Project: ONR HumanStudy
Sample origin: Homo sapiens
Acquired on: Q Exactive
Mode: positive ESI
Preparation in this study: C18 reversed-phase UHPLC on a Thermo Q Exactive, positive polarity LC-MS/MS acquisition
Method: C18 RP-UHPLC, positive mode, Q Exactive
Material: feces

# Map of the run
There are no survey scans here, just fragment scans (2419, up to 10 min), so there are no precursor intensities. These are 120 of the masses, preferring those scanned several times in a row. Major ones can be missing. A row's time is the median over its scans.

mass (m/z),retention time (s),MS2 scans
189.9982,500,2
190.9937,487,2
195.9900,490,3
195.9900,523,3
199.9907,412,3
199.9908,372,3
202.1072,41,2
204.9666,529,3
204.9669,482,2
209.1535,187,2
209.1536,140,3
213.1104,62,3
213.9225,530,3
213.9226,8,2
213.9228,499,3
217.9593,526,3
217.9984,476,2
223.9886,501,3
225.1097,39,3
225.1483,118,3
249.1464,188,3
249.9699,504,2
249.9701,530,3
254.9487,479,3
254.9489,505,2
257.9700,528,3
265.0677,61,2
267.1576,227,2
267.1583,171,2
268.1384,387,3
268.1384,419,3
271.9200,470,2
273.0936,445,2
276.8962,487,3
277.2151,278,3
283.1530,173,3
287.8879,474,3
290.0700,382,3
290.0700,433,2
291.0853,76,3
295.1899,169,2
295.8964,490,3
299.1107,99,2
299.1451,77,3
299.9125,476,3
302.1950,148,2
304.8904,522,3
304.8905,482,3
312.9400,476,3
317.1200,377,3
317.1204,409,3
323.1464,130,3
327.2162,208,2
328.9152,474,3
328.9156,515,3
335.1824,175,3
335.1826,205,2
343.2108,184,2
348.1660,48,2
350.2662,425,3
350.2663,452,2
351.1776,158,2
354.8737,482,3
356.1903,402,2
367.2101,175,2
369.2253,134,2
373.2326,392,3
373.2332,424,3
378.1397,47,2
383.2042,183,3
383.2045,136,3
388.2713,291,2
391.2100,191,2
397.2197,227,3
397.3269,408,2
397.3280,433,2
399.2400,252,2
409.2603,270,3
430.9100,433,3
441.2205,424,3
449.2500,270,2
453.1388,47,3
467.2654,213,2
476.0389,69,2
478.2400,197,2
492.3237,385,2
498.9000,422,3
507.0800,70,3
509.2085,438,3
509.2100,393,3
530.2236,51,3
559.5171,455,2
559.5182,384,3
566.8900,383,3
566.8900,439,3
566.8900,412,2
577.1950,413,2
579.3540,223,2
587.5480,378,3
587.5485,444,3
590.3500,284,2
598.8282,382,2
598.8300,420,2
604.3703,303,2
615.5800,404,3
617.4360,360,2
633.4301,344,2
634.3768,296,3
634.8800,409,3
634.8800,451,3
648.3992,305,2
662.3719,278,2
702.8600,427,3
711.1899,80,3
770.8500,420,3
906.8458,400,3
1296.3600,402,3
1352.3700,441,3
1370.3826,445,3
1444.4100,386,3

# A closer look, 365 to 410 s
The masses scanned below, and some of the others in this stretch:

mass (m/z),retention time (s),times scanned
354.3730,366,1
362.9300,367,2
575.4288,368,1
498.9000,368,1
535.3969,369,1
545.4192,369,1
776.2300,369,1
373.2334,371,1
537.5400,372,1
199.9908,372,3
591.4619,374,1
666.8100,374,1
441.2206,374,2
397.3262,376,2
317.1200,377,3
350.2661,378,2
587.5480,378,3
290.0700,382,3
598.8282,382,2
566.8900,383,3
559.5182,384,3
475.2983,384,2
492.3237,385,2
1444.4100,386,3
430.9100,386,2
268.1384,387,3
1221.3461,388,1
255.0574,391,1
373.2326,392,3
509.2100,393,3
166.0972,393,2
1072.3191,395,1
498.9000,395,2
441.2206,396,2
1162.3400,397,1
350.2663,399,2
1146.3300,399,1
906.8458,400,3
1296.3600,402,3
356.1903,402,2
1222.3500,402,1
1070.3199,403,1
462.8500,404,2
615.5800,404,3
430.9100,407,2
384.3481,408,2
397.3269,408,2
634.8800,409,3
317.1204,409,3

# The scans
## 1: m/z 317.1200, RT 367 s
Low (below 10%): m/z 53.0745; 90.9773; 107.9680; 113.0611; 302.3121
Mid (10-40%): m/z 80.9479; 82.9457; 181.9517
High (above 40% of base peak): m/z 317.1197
Tentative composition C12H22NaO8+. Another ion of the same compound would help confirm this.

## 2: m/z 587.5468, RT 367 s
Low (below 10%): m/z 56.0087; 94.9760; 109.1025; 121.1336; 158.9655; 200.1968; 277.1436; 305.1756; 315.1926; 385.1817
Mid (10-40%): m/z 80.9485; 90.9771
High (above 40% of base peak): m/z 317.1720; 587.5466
The ion is C36H72N2NaO2+. Another ion of the same compound would help confirm this.

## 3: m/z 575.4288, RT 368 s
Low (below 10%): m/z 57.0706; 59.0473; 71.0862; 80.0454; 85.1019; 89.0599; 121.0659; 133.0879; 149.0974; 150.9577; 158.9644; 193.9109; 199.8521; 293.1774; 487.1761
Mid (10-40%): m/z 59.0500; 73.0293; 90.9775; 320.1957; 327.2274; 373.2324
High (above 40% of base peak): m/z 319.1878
Small ions: 89.0599 C4H9O2+, 73.0293 C3H5O2+, 59.0500 C3H7O+.

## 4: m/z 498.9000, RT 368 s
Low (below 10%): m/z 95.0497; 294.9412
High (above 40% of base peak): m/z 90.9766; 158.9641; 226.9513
Reads as salt cluster ion.

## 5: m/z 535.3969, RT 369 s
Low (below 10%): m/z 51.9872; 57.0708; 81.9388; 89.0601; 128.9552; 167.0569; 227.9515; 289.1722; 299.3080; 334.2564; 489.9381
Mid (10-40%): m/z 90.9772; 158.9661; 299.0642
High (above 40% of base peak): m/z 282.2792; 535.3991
Tentative composition C30H56NaO6+. Another ion of the same compound would help confirm this.

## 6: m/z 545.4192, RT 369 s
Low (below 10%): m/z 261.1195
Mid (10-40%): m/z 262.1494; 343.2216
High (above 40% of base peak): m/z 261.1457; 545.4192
Likely formula C32H58O5 ([M+Na]+, ion C32H58NaO5+).
Peak formulas, by exact mass: 261.1457: C14H22NaO3+; 545.4192: C32H58NaO5+ precursor
Possible structures for C32H58O5 [M+Na]+ (probability): CCCCCCCCCCCCCCCCCC(=O)OC1CCC(C)C23OC(C)C(CC(O)C12C)C3O (in silico), p=0.04; CCCCCCCCCCCCCCCCCC(=O)OC1CCC(O)C2CC(=O)OC(C)CCCCC12 (in silico), p=0.03; CCCCCCCCCCCCCCCCCOC1OC2OC3(C)CCC4C(C)CCC(C1C)C24OO3 (in silico), p=0.03; something else, p=0.90

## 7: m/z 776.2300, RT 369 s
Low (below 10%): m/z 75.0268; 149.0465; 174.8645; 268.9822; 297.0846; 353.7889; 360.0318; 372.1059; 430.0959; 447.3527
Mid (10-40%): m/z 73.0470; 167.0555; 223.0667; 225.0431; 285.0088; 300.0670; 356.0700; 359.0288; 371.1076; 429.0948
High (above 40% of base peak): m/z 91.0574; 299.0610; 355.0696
Reads as siloxane background ion.

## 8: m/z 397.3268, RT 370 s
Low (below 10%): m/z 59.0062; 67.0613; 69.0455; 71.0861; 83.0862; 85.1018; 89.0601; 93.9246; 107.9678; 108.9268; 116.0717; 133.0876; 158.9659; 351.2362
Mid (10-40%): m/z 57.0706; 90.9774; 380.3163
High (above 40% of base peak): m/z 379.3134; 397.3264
Small ions: 71.0861 C5H11+, 57.0706 C4H9+.

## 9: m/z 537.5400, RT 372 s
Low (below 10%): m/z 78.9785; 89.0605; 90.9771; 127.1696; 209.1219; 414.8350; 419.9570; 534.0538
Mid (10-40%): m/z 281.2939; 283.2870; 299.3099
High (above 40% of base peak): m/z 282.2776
[M+H]+ of C34H68N2O2; a weak lead is N-[2-(hexadecanoylamino)ethyl]hexadecanamide, CCCCCCCCCCCCCCCC(=O)NCCNC(=O)CCCCCCCCCCCCCCC or something close to it. Likely class: Fatty Acyls.
Peak formulas, by exact mass: 281.2939: C18H37N2+; 282.2776: C18H36NO+
Possible structures for C34H68N2O2 [M+H]+ (probability): N-[2-(hexadecanoylamino)ethyl]hexadecanamide, CCCCCCCCCCCCCCCC(=O)NCCNC(=O)CCCCCCCCCCCCCCC, p=0.41; something else, p=0.59

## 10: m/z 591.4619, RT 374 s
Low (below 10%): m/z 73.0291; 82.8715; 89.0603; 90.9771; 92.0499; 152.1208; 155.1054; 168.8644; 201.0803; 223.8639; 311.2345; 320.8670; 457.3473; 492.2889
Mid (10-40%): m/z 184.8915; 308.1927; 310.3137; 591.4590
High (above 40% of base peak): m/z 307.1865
Small ions: 89.0603 C4H9O2+, 73.0291 C3H5O2+.

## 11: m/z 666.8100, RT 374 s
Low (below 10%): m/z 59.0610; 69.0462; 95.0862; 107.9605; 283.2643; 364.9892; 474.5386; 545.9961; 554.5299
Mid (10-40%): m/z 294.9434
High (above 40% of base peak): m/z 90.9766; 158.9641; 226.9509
Reads as inorganic or metal-containing ion.

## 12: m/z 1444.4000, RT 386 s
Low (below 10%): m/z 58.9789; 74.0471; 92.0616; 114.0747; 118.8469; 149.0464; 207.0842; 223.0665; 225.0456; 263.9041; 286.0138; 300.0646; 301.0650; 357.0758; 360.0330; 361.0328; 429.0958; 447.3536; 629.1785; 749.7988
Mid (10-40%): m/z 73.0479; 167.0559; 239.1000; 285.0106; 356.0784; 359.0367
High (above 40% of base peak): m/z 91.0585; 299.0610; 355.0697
Reads as siloxane background ion.

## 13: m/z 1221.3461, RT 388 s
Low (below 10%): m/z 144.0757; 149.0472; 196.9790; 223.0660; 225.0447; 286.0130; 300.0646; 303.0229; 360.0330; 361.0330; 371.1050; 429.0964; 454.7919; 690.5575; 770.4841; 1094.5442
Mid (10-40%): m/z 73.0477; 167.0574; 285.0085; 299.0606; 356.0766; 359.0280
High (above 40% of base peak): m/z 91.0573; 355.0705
Reads as siloxane background ion.

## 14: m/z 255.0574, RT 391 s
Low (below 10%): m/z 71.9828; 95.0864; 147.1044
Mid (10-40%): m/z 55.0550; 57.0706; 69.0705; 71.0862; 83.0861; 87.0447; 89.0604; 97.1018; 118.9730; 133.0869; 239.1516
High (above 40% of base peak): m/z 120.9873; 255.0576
Small ions: 55.0550 C4H7+.

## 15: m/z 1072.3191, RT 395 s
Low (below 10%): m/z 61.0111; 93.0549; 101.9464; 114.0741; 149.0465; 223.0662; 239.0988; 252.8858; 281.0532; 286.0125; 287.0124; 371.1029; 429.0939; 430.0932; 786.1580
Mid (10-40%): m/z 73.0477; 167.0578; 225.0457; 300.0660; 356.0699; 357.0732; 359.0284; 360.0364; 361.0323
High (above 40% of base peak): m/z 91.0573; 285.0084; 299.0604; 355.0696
Reads as siloxane background ion.

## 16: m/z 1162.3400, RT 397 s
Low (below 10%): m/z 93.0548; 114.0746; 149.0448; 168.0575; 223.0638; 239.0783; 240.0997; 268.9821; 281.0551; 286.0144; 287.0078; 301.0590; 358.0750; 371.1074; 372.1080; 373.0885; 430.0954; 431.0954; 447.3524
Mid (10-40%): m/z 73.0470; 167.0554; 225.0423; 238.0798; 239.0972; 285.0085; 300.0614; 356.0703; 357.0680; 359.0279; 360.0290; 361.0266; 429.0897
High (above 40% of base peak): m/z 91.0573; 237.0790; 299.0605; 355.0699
Reads as siloxane background ion.

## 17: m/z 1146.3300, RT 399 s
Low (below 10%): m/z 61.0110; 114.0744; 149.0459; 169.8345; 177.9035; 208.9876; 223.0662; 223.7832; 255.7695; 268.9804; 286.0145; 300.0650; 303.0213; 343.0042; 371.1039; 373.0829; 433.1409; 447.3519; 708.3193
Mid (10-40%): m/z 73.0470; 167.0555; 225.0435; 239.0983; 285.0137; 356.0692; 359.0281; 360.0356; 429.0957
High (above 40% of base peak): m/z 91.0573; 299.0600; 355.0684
Reads as siloxane background ion.

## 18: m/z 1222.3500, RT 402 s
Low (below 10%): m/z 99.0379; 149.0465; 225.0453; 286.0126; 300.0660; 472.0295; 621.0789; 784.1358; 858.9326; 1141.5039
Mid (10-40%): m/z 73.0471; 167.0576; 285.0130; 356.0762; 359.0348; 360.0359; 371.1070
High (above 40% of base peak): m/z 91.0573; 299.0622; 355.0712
Reads as siloxane background ion.

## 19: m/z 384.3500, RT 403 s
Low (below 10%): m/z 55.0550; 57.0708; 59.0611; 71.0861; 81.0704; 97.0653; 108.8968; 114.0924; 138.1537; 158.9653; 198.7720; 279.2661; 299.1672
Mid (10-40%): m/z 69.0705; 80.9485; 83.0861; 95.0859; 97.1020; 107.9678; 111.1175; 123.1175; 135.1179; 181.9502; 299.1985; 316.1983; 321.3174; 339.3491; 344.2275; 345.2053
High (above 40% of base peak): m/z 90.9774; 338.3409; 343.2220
Tentative composition C23H46NO3+. Some main peaks are unassigned, so the spectrum may be mixed.

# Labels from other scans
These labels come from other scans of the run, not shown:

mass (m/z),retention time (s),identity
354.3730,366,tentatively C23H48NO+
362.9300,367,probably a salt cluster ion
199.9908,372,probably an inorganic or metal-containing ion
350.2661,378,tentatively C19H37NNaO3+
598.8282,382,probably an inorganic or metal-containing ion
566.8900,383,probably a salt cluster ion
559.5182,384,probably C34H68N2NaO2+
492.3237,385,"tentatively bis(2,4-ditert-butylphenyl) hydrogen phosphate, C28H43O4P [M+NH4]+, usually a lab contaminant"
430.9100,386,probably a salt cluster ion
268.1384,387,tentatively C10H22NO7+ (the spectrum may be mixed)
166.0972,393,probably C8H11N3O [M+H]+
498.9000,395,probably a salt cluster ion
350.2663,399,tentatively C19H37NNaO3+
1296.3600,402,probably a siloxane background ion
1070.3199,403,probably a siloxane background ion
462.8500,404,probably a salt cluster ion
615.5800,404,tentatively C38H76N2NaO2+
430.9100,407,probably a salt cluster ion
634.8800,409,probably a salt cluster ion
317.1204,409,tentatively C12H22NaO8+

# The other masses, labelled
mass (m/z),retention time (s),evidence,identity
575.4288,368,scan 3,unlabelled
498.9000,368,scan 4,probably a salt cluster ion
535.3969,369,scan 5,tentatively C30H56NaO6+
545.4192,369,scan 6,probably C32H58O5 [M+Na]+
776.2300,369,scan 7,probably a siloxane background ion
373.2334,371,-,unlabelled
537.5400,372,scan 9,"tentatively N-[2-(hexadecanoylamino)ethyl]hexadecanamide or an isomer, C34H68N2O2 [M+H]+, usually a lab contaminant"
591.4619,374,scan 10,unlabelled
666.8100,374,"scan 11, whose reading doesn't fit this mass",unlabelled
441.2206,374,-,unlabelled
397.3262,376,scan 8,unlabelled
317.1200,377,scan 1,tentatively C12H22NaO8+
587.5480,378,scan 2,probably C36H72N2NaO2+
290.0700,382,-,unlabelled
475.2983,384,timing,"probably [M+H]+ of the molecule that gives 492.3237 (C28H43O4P), usually a lab contaminant"
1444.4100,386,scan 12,probably a siloxane background ion
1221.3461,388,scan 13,probably a siloxane background ion
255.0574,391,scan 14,unlabelled
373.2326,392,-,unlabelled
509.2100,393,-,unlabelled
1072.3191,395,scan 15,probably a siloxane background ion
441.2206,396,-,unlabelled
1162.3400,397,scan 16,probably a siloxane background ion
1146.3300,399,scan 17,probably a siloxane background ion
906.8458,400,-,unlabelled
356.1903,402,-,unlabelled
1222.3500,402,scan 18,probably a siloxane background ion
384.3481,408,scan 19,tentatively C23H46NO3+ (the spectrum may be mixed)
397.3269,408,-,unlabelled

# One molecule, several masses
- At 385 s, 2 masses probably come from one molecule, tentatively bis(2,4-ditert-butylphenyl) hydrogen phosphate (C28H43O4P), usually a lab contaminant: 492.3237 [M+NH4]+ and 475.2983 [M+H]+.